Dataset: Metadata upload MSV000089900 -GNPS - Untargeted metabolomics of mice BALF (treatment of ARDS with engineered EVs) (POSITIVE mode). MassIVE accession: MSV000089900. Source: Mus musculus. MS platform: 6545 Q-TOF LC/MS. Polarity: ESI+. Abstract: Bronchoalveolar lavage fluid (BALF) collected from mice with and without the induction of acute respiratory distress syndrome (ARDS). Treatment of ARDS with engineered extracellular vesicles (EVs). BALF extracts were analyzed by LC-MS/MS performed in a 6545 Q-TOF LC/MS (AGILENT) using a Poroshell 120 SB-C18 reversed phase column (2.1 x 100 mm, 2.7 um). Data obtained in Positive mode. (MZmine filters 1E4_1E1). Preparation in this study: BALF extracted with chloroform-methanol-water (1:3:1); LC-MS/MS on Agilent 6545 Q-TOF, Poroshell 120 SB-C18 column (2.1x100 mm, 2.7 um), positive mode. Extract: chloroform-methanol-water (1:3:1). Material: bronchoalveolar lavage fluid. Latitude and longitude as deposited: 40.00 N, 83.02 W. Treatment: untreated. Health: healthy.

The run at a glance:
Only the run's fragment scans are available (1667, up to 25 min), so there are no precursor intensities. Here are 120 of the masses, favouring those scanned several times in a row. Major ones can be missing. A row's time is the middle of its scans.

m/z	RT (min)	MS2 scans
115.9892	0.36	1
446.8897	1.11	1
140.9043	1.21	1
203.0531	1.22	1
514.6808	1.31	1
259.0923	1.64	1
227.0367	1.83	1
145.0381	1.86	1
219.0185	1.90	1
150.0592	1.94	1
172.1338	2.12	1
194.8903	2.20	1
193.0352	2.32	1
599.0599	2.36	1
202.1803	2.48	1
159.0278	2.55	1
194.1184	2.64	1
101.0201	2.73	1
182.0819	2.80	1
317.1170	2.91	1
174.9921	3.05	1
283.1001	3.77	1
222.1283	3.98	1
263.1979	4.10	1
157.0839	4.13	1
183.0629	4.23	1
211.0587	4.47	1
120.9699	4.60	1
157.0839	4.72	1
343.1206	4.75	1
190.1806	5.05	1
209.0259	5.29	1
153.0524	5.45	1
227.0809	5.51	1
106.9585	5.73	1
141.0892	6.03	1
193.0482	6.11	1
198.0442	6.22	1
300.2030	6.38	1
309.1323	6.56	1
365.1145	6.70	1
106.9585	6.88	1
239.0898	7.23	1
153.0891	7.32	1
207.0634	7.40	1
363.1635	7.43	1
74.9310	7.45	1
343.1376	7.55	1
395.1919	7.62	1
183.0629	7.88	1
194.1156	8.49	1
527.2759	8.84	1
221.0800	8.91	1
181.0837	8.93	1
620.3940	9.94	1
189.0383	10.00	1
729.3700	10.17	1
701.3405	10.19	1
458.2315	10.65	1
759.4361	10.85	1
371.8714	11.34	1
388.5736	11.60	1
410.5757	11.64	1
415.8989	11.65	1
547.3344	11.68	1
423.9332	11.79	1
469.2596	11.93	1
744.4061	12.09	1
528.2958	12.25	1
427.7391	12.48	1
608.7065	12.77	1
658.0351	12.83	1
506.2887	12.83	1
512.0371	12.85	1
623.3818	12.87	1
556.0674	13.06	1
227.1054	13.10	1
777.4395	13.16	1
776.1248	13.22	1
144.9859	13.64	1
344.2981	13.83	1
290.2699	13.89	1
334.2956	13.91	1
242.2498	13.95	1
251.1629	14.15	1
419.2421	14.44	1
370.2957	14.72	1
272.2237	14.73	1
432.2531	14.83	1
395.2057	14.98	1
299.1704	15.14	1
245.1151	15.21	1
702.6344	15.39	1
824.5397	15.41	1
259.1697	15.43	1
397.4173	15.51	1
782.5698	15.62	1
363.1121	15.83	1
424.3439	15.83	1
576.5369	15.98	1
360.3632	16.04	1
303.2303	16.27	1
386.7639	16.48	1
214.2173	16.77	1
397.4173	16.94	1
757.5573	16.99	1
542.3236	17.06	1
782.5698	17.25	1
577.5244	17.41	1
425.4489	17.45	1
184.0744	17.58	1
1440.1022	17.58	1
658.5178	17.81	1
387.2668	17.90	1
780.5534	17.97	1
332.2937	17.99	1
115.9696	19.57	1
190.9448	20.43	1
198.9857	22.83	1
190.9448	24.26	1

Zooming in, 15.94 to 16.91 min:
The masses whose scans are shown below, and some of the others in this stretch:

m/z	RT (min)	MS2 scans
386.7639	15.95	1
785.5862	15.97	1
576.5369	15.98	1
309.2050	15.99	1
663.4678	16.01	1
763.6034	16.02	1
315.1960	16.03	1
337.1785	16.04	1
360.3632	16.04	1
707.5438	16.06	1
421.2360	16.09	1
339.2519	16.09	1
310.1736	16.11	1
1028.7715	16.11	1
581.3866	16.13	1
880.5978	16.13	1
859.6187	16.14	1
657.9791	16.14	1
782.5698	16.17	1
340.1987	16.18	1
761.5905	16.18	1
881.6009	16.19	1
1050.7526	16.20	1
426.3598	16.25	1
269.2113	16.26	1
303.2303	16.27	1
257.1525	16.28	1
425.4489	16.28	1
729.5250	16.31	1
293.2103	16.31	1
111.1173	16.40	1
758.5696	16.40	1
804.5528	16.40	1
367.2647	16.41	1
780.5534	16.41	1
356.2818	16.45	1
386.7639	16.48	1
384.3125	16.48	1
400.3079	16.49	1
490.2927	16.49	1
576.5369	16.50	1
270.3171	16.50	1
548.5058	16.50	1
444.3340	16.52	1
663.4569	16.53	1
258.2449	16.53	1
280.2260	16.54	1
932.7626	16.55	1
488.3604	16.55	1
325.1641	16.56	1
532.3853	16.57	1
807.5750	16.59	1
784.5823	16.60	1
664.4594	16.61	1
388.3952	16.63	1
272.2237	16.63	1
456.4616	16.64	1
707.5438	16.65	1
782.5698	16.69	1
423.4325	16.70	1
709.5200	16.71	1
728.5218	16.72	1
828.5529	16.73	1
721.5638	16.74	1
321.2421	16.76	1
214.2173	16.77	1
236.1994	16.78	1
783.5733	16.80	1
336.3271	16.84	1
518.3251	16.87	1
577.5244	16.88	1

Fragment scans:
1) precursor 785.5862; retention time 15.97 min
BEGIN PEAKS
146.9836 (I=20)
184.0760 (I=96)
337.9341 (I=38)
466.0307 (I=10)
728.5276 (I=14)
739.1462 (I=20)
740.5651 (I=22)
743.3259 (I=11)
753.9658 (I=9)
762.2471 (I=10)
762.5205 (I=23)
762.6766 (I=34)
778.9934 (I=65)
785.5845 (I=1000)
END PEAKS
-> Ion formula probably C43H82N2O8P+.

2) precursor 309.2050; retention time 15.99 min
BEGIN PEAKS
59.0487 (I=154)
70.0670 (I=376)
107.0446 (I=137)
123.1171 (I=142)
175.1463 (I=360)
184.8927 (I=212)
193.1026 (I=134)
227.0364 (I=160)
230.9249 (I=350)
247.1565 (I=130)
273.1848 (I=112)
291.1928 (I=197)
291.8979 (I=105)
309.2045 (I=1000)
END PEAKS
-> Losses from the precursor: H2O to 291.1928, 2 H2O to 273.1848.

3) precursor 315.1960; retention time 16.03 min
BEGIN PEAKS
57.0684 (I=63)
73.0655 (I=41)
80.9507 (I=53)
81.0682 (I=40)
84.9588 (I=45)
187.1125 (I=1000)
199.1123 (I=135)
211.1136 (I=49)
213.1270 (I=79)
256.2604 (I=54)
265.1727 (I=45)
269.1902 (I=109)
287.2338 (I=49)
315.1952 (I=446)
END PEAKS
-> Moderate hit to 1,4a-dimethyl-9-oxo-7-propan-2-yl-3,4,10,10a-tetrahydro-2H-phenanthrene-1-carboxylic acid, CC(C)c1ccc2c(c1)C(=O)CC1C(C)(C(=O)O)CCCC21C; C20H26O3 as [M+H]+. The formula is firmer than the structure. Class: Lipids and lipid-like molecules / Prenol lipids.
Peak formulas, by exact mass: m/z 187.1125 C13H15O+ | m/z 199.1123 C14H15O+ | m/z 213.1270 C15H17O+ | m/z 269.1902 C19H25O+ | m/z 315.1952 precursor

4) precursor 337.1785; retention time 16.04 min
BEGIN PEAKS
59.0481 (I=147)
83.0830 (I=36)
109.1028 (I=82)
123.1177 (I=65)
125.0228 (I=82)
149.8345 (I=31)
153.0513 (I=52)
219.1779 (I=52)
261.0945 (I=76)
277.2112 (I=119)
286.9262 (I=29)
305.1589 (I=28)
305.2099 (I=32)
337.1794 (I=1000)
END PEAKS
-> Appears at about the same time as scan 3, and together they fit one molecule, C20H26O3, as [M+H]+ there and [M+Na]+ here. The ion is then C20H26NaO3+.

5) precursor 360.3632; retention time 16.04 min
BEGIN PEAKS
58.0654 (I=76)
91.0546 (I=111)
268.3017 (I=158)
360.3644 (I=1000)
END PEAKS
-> [M]+ of C25H46N: Cetalkonium, CCCCCCCCCCCCCCCC[N+](C)(C)Cc1ccccc1, or an isomer much like it. Estimated probability 0.97. Class: Benzene and substituted derivatives.
Peak formulas, by exact mass: m/z 58.0654 C3H8N+ | m/z 91.0546 C7H7+ | m/z 268.3017 C18H38N+ | m/z 360.3644 precursor

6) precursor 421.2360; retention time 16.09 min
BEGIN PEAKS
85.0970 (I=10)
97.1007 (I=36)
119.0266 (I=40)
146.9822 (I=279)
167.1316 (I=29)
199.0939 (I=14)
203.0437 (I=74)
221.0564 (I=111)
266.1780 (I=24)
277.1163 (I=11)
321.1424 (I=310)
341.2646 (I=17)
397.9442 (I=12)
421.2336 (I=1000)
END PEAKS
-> C18H39NaO7P+; most likely C18H39O7P as [M+Na]+. No structure assigned. Estimated probability 0.97.
Peak formulas, by exact mass: m/z 97.1007 C7H13+ | m/z 146.9822 C2H5NaO4P+ | m/z 199.0939 C8H16NaO4+ | m/z 203.0437 C6H13NaO4P+ | m/z 221.0564 C6H15NaO5P+ | m/z 421.2336 precursor
Structure candidates for C18H39O7P [M+Na]+, most likely first: Tri(butoxyethyl)phosphate, CCCCOCCOP(=O)(OCCOCCCC)OCCOCCCC 0.17 | none of these 0.83

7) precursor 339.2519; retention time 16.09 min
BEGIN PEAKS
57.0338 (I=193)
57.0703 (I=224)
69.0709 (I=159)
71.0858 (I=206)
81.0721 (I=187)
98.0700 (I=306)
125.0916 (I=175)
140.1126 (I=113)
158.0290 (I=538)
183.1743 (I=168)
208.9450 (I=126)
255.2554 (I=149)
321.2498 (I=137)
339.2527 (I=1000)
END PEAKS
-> Ion formula probably C18H36NaO4+.

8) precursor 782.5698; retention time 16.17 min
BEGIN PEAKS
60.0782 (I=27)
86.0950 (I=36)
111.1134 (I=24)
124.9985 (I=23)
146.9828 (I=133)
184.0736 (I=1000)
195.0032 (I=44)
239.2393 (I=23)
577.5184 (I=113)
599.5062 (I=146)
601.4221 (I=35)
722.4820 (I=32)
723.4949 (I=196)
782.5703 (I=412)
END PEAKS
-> Ion formula probably C42H82NNaO8P+. Estimated probability 0.64.
Peak formulas, by exact mass: m/z 146.9828 C2H5NaO4P+ | m/z 195.0032 C3H9NaO6P+ | m/z 723.4949 C39H73NaO8P+ | m/z 782.5703 precursor

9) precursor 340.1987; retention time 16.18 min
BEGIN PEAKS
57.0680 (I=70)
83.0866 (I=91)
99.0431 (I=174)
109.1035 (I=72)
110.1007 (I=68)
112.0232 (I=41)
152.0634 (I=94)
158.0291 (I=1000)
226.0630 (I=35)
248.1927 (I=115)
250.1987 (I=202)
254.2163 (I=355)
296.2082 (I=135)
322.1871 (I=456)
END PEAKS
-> Losses from the precursor: H2O to 322.1871, CO2 to 296.2082.

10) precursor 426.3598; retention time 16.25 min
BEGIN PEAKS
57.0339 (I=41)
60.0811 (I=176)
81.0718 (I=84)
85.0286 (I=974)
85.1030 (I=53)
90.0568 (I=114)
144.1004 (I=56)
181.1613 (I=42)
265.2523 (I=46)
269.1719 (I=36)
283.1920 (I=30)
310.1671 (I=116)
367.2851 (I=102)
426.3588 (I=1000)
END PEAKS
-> acylcarnitine; CAR 18:1; C25H47NO4; [M+H]+.
Peak formulas, by exact mass: m/z 57.0339 C3H5O+ | m/z 60.0811 C3H10N+ | m/z 85.0286 C4H5O2+ | m/z 265.2523 C18H33O+ | m/z 367.2851 C22H39O4+ | m/z 426.3588 precursor

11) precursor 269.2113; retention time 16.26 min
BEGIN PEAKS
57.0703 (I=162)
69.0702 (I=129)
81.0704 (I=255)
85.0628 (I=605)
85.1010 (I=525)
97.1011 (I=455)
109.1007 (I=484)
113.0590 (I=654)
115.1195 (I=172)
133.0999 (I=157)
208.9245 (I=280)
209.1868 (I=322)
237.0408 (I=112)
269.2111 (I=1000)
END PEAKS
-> Ion formula probably C16H29O3+. Estimated probability 0.56.
Peak formulas, by exact mass: m/z 57.0703 C4H9+ | m/z 69.0702 C5H9+ | m/z 81.0704 C6H9+ | m/z 85.1010 C6H13+ | m/z 97.1011 C7H13+ | m/z 109.1007 C8H13+ | m/z 113.0590 C6H9O2+ | m/z 269.2111 precursor
Structure candidates for C16H28O3 [M+H]+, most likely first: (4-ethyl-3-oxohexyl) 4-ethylhex-3-enoate, CCC(=CCC(=O)OCCC(=O)C(CC)CC)CC 0.10 | Pseudopyronine A, CCCCCCC1=C(O)CC(CCCCC)OC1=O 0.05 | COC(=O)C(C)=CCOC1CC(C)CCC1C(C)C 0.05 | CCC1OC1CC(=O)OC(C)C1CCCC(C)(C)C1 0.04 | none of these 0.76

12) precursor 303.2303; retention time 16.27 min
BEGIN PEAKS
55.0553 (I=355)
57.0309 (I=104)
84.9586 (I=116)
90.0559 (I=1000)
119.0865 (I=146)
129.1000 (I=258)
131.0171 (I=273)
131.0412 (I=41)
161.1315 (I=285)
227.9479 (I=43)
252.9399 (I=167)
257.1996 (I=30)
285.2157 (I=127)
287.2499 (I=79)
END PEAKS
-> Tentative formulas, best first: C15H31N2O4+, score 0.14.

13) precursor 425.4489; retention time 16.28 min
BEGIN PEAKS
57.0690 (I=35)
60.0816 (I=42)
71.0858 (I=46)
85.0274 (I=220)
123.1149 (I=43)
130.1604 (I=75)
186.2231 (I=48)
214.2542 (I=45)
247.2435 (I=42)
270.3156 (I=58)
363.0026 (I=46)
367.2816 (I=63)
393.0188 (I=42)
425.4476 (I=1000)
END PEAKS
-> Ion formula C27H57N2O+; adduct and structure open. A better scan would help confirm this.

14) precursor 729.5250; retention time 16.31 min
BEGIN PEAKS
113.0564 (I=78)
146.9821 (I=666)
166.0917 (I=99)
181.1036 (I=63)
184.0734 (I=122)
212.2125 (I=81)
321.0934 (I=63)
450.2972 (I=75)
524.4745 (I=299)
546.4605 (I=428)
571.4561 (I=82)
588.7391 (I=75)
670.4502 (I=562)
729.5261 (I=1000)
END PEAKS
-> A weak lead: PC 30:0, C38H76NO8P, [M+Na]+. What was isolated is the M+1 isotope of that ion. Estimated probability 0.53.

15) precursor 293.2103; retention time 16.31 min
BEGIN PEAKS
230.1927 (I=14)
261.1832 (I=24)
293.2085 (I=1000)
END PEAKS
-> Ion formula C16H30NaO3+; adduct and structure open. Another ion of the same compound would help confirm this. Estimated probability 0.90.
Peak formulas, by exact mass: m/z 261.1832 C15H26NaO2+ | m/z 293.2085 precursor

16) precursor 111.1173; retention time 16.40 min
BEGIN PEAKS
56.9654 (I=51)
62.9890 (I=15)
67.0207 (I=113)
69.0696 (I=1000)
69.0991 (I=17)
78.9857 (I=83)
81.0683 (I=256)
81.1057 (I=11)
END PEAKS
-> Ion formula C8H15+; adduct and structure open. Estimated probability 0.98.
Peak formulas, by exact mass: m/z 69.0696 C5H9+

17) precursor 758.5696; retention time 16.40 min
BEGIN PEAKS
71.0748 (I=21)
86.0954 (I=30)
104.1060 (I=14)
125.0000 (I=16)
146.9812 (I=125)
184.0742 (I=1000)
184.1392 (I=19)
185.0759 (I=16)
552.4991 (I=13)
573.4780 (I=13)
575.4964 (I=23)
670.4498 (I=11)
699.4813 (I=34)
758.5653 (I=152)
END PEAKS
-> C42H81NO8P+; most likely C42H80NO8P as [M+H]+. No structure assigned. Estimated probability 0.79. Class: Glycerophospholipids.
Peak formulas, by exact mass: m/z 184.0742 C5H15NO4P+ | m/z 758.5653 precursor

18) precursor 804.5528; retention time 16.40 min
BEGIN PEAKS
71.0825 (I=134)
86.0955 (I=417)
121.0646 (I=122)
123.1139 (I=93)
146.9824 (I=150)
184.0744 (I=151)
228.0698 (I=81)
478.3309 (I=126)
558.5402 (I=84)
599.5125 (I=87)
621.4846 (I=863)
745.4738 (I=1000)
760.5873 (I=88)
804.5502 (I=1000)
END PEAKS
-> Ion formula probably C44H80NNaO8P+.

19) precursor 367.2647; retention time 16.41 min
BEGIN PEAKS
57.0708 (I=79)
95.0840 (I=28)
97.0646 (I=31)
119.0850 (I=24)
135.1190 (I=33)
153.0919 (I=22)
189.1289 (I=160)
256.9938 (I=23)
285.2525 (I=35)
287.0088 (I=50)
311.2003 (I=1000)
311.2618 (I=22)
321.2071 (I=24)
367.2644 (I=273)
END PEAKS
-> Ion formula probably C25H35O2+. Estimated probability 0.79.
Peak formulas, by exact mass: m/z 57.0708 C4H9+ | m/z 189.1289 C13H17O+ | m/z 311.2003 C21H27O2+ | m/z 367.2644 precursor

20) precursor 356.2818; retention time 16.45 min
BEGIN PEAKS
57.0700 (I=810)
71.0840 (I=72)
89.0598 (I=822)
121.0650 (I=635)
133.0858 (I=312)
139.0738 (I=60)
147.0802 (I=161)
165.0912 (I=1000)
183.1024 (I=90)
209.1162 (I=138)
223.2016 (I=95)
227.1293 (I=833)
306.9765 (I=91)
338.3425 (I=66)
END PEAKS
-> Likely CC(C)(C)CC(C)(C)c1ccc(OCCOCCOCCO)cc1 (C20H34O4, [M+NH4]+). Estimated probability 0.71.
Peak formulas, by exact mass: m/z 57.0700 C4H9+ (*C(C)(C)C) | m/z 121.0650 C8H9O+ | m/z 147.0802 C10H11O+ | m/z 165.0912 C10H13O2+ | m/z 183.1024 C10H15O3+ | m/z 227.1293 C12H19O4+ (*c1ccc(OCCOCCOCCO)cc1)
Structure candidates for C20H34O4 [M+NH4]+, most likely first: CC(C)(C)CC(C)(C)c1ccc(OCCOCCOCCO)cc1 0.71 | none of these 0.29

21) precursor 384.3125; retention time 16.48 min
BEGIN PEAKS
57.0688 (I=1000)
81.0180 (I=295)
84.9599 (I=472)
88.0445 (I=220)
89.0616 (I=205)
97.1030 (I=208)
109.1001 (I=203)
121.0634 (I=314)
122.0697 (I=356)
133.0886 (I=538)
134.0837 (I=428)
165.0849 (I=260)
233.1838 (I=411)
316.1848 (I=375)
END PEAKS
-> Ion formula probably C22H42NO4+. A better scan would help confirm this. Much of the strong signal is not assigned to this ion.

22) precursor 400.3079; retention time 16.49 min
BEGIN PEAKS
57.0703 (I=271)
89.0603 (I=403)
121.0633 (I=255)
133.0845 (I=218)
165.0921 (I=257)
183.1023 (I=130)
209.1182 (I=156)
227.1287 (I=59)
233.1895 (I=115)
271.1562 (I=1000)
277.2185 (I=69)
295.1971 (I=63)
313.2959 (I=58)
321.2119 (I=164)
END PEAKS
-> Likely Triton X-45(n=4), CC(C)(C)CC(C)(C)c1ccc(OCCOCCOCCOCCO)cc1 (C22H38O5, [M+NH4]+). Estimated probability 0.78. Class: Benzene and substituted derivatives.
Peak formulas, by exact mass: m/z 57.0703 C4H9+ (*C(C)(C)C) | m/z 165.0921 C10H13O2+ | m/z 183.1023 C10H15O3+ | m/z 209.1182 C12H17O3+ | m/z 227.1287 C12H19O4+ | m/z 271.1562 C14H23O5+ (*c1ccc(OCCOCCOCCOCCO)cc1)
Structure candidates for C22H38O5 [M+NH4]+, most likely first: Triton X-45(n=4), CC(C)(C)CC(C)(C)c1ccc(OCCOCCOCCOCCO)cc1 0.78 | none of these 0.22

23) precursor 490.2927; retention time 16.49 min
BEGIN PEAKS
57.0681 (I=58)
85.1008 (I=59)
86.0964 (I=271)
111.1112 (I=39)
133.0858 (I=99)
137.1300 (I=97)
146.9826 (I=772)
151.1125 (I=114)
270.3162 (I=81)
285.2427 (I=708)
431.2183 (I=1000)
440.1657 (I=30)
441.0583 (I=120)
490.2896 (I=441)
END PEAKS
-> A weak lead: LPC 14:0, C22H46NO7P, [M+Na]+. Estimated probability 0.64.
Peak formulas, by exact mass: m/z 85.1008 C6H13+ | m/z 86.0964 C5H12N+ | m/z 133.0858 C6H13O3+ | m/z 146.9826 C2H5NaO4P+ | m/z 151.1125 C10H15O+ | m/z 270.3162 C18H40N+ | m/z 285.2427 C17H33O3+ | m/z 431.2183 C19H37NaO7P+ | m/z 490.2896 precursor

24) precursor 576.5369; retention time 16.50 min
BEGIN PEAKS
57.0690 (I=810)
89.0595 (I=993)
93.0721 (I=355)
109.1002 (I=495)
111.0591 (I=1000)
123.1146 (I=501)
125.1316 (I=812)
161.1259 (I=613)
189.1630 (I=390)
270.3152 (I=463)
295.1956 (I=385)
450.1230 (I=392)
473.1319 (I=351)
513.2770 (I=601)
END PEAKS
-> Unknown.

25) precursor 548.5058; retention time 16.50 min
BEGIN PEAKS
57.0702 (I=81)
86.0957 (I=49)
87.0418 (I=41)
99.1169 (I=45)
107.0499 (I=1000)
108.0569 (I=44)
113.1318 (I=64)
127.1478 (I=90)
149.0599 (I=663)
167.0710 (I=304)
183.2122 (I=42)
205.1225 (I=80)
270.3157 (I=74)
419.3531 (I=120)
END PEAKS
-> [M+NH4]+ of C35H62O3; probably Irganox 1076, CCCCCCCCCCCCCCCCCCOC(=O)CCc1cc(C(C)(C)C)c(O)c(C(C)(C)C)c1 or a near isomer. Estimated probability 0.79. Class: Fatty Acyls.
Peak formulas, by exact mass: m/z 57.0702 C4H9+ | m/z 99.1169 C7H15+ | m/z 107.0499 C7H7O+ | m/z 113.1318 C8H17+ | m/z 127.1478 C9H19+ | m/z 149.0599 C9H9O2+ | m/z 167.0710 C9H11O3+ | m/z 183.2122 C13H27+ | m/z 205.1225 C13H17O2+ | m/z 270.3157 C18H40N+ | m/z 419.3531 C27H47O3+

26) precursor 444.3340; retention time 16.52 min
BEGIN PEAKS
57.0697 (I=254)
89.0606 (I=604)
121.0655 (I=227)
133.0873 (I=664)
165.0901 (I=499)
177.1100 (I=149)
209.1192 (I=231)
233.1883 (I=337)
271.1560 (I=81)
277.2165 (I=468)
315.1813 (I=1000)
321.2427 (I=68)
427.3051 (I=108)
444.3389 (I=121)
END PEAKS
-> Likely CC(C)(C)CC(C)(C)c1ccc(OCCOCCOCCOCCOCCO)cc1 (C24H42O6, [M+NH4]+). Estimated probability 0.76. Class: Benzene and substituted derivatives.
Peak formulas, by exact mass: m/z 57.0697 C4H9+ (*C(C)(C)C) | m/z 121.0655 C8H9O+ | m/z 209.1192 C12H17O3+ | m/z 271.1560 C14H23O5+ | m/z 315.1813 C16H27O6+ (*c1ccc(OCCOCCOCCOCCOCCO)cc1) | m/z 427.3051 C24H43O6+
Structure candidates for C24H42O6 [M+NH4]+, most likely first: CC(C)(C)CC(C)(C)c1ccc(OCCOCCOCCOCCOCCO)cc1 0.76 | none of these 0.24

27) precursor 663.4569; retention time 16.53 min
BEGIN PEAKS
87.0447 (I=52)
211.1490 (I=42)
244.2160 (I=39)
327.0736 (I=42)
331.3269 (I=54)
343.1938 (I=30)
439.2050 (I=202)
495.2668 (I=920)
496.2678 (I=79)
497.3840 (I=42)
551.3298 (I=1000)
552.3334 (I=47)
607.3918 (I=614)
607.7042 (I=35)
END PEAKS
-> [M+H]+ of C42H63O4P; best candidate, uncertain: Tris(2,4-di-tert-butylphenyl)phosphate, CC(C)(C)c1ccc(OP(=O)(Oc2ccc(C(C)(C)C)cc2C(C)(C)C)Oc2ccc(C(C)(C)C)cc2C(C)(C)C)c(C(C)(C)C)c1. Estimated probability 0.67. Class: Organic phosphoric acids and derivatives.
Peak formulas, by exact mass: m/z 211.1490 C16H19+ | m/z 439.2050 C26H32O4P+ | m/z 495.2668 C30H40O4P+ | m/z 551.3298 C34H48O4P+ | m/z 607.3918 C38H56O4P+
Structure candidates for C42H63O4P [M+H]+, most likely first: Tris(2,4-di-tert-butylphenyl)phosphate, CC(C)(C)c1ccc(OP(=O)(Oc2ccc(C(C)(C)C)cc2C(C)(C)C)Oc2ccc(C(C)(C)C)cc2C(C)(C)C)c(C(C)(C)C)c1 0.67 | none of these 0.33

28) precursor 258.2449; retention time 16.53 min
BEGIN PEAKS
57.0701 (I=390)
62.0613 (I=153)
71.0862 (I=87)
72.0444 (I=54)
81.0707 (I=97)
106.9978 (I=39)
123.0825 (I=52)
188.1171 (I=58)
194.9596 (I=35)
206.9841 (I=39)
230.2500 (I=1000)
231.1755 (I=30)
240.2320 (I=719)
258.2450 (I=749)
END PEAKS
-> C15H32NO2+; most likely C15H31NO2 as [M+H]+. No structure assigned. Estimated probability 0.90.
Peak formulas, by exact mass: m/z 57.0701 C4H9+ | m/z 71.0862 C5H11+ | m/z 72.0444 C3H6NO+ | m/z 81.0707 C6H9+ | m/z 230.2500 C14H32NO+ | m/z 240.2320 C15H30NO+ | m/z 258.2450 precursor
Structure candidates for C15H31NO2 [M+H]+, most likely first: CCCCCCCCCCCCN(C=O)CCO (in silico) 0.20 | none of these 0.80

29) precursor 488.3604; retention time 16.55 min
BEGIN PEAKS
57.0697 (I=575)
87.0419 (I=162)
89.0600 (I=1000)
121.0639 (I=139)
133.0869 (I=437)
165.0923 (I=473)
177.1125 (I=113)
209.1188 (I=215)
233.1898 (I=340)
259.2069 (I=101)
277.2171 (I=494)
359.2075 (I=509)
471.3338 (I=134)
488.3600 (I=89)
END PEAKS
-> Likely CC(C)(C)CC(C)(C)c1ccc(OCCOCCOCCOCCOCCOCCO)cc1 (C26H46O7, [M+NH4]+). Estimated probability 0.77. Class: Benzene and substituted derivatives.
Peak formulas, by exact mass: m/z 57.0697 C4H9+ (*C(C)(C)C) | m/z 165.0923 C10H13O2+ | m/z 209.1188 C12H17O3+ | m/z 233.1898 C16H25O+ (*CCOc1ccc(C(C)(C)CC(C)(C)C)cc1) | m/z 259.2069 C18H27O+ | m/z 359.2075 C18H31O7+ (*c1ccc(OCCOCCOCCOCCOCCOCCO)cc1) | m/z 471.3338 C26H47O7+ | m/z 488.3600 precursor
Structure candidates for C26H46O7 [M+NH4]+, most likely first: CC(C)(C)CC(C)(C)c1ccc(OCCOCCOCCOCCOCCOCCO)cc1 0.77 | none of these 0.23

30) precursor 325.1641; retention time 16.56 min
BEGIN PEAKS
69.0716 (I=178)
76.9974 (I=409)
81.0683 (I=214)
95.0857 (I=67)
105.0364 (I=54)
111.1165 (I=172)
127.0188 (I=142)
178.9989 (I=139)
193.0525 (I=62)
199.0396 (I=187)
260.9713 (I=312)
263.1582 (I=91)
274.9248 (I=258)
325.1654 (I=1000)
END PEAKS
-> Not annotated.

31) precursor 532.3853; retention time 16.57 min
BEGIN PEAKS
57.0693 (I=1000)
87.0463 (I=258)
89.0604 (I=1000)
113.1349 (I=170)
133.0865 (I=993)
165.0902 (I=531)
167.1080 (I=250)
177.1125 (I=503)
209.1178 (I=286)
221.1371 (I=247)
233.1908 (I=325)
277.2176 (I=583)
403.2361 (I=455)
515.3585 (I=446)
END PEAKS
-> Likely CC(C)(C)CC(C)(C)c1ccc(OCCOCCOCCOCCOCCOCCOCCO)cc1 (C28H50O8, [M+NH4]+). Estimated probability 0.77.
Peak formulas, by exact mass: m/z 57.0693 C4H9+ (*C(C)(C)C) | m/z 167.1080 C10H15O2+ | m/z 209.1178 C12H17O3+ | m/z 233.1908 C16H25O+ (*CCOc1ccc(C(C)(C)CC(C)(C)C)cc1) | m/z 277.2176 C18H29O2+ (*CCOCCOc1ccc(C(C)(C)CC(C)(C)C)cc1) | m/z 403.2361 C20H35O8+ (*c1ccc(OCCOCCOCCOCCOCCOCCOCCO)cc1) | m/z 515.3585 C28H51O8+
Structure candidates for C28H50O8 [M+NH4]+, most likely first: CC(C)(C)CC(C)(C)c1ccc(OCCOCCOCCOCCOCCOCCOCCO)cc1 0.77 | none of these 0.23

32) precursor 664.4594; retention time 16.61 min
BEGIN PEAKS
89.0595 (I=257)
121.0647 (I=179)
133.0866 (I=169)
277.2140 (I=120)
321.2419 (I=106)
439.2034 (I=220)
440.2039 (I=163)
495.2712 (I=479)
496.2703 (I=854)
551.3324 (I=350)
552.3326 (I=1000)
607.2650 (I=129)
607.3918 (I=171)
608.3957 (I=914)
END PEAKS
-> Tentative formulas, best first: C34H67NO9P+, score 0.33. Losses from the precursor: C4H8 to 608.3957.

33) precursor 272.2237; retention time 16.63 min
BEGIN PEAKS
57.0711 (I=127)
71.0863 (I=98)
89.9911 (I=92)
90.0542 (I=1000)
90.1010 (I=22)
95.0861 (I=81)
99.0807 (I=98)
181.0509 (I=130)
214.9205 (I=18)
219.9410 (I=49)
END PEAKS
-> [M+H]+ of C15H29NO3; a weak lead is N-Dodecanoyl-N-methylglycine, CCCCCCCCCCCC(=O)N(C)CC(=O)O or something close to it. Estimated probability 0.53. Class: Carboxylic acids and derivatives.
Peak formulas, by exact mass: m/z 57.0711 C4H9+ | m/z 71.0863 C5H11+ | m/z 90.0542 C3H8NO2+ | m/z 95.0861 C7H11+ | m/z 99.0807 C6H11O+

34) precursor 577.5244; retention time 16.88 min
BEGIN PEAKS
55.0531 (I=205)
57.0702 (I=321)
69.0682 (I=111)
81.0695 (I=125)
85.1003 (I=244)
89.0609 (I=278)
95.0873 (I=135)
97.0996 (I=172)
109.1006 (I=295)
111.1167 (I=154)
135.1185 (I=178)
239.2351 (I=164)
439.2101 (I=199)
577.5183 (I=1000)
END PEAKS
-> Ion formula probably C37H69O4+. The call may need more than this one scan.

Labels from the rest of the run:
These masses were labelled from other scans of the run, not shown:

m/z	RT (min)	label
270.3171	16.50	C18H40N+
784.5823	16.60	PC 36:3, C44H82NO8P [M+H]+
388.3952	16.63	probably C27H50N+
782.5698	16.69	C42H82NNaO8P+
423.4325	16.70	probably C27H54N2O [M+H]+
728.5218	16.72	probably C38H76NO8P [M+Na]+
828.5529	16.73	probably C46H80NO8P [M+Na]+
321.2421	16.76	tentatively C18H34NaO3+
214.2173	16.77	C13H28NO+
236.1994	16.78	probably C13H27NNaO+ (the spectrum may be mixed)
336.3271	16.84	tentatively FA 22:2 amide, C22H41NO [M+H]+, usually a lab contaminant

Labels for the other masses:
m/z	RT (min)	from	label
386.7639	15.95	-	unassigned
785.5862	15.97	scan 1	tentatively C43H82N2O8P+
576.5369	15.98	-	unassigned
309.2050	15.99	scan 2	unassigned
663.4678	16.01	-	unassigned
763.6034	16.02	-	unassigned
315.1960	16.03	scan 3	tentatively 1,4a-dimethyl-9-oxo-7-propan-2-yl-3,4,10,10a-tetrahydro-2H-phenanthrene-1-carboxylic acid or an isomer, C20H26O3 [M+H]+
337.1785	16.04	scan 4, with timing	probably [M+Na]+ of the molecule that gives 315.1960 (C20H26O3)
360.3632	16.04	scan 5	Cetalkonium or an isomer, C25H46N [M]+, usually a lab contaminant
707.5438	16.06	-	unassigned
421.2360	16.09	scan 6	probably C18H39O7P [M+Na]+
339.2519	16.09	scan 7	tentatively C18H36NaO4+
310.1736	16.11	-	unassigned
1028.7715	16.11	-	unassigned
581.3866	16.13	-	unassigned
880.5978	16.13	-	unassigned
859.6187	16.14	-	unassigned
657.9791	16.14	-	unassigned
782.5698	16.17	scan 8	tentatively C42H82NNaO8P+
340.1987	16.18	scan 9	unassigned
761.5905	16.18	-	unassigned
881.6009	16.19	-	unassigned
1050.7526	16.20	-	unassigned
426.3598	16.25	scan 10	CAR 18:1, C25H47NO4 [M+H]+
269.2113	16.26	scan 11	tentatively C16H29O3+
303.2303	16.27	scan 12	unassigned
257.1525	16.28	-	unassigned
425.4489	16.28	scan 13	probably C27H57N2O+
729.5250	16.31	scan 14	perhaps an isotope peak of C38H76NNaO8P+
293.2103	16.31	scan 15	probably C16H30NaO3+
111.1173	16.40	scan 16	C8H15+
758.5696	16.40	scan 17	probably C42H80NO8P [M+H]+
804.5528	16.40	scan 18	tentatively C44H80NNaO8P+
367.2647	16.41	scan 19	tentatively C25H35O2+
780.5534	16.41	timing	probably [M+Na]+ of the molecule that gives 758.5696 (C42H80NO8P)
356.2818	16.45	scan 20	likely CC(C)(C)CC(C)(C)c1ccc(OCCOCCOCCO)cc1, C20H34O4 [M+NH4]+, usually a lab contaminant
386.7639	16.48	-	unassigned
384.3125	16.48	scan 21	tentatively C22H42NO4+ (the spectrum may be mixed)
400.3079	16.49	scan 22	likely Triton X-45(n=4), C22H38O5 [M+NH4]+, usually a lab contaminant
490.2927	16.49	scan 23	tentatively LPC 14:0, C22H46NO7P [M+Na]+
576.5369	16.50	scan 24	unassigned
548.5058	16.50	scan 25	likely Irganox 1076 or an isomer, C35H62O3 [M+NH4]+, usually a lab contaminant
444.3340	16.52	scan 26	likely CC(C)(C)CC(C)(C)c1ccc(OCCOCCOCCOCCOCCO)cc1, C24H42O6 [M+NH4]+, usually a lab contaminant
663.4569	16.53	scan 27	tentatively Tris(2,4-di-tert-butylphenyl)phosphate, C42H63O4P [M+H]+, usually a lab contaminant
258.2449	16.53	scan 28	probably C15H31NO2 [M+H]+
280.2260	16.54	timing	probably [M+Na]+ of the molecule that gives 258.2449 (C15H31NO2)
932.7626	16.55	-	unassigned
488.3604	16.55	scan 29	likely CC(C)(C)CC(C)(C)c1ccc(OCCOCCOCCOCCOCCOCCO)cc1, C26H46O7 [M+NH4]+, usually a lab contaminant
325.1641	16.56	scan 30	unassigned
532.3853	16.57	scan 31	likely CC(C)(C)CC(C)(C)c1ccc(OCCOCCOCCOCCOCCOCCOCCO)cc1, C28H50O8 [M+NH4]+, usually a lab contaminant
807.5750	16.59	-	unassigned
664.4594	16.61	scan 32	unassigned
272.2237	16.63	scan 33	tentatively N-Dodecanoyl-N-methylglycine or an isomer, C15H29NO3 [M+H]+, usually a lab contaminant
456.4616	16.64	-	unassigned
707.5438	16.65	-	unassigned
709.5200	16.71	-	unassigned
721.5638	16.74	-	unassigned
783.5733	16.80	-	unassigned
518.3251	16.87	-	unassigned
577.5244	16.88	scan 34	tentatively C37H69O4+

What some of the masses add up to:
- At 16.03 min, 2 masses probably come from one molecule, tentatively 1,4a-dimethyl-9-oxo-7-propan-2-yl-3,4,10,10a-tetrahydro-2H-phenanthrene-1-carboxylic acid or an isomer (C20H26O3): 315.1960 [M+H]+ and 337.1785 [M+Na]+.
- At 16.40 min, 2 masses probably come from one molecule, C42H80NO8P: 758.5696 [M+H]+ and 780.5534 [M+Na]+.
- At 16.53 min, 2 masses probably come from one molecule, C15H31NO2: 258.2449 [M+H]+ and 280.2260 [M+Na]+.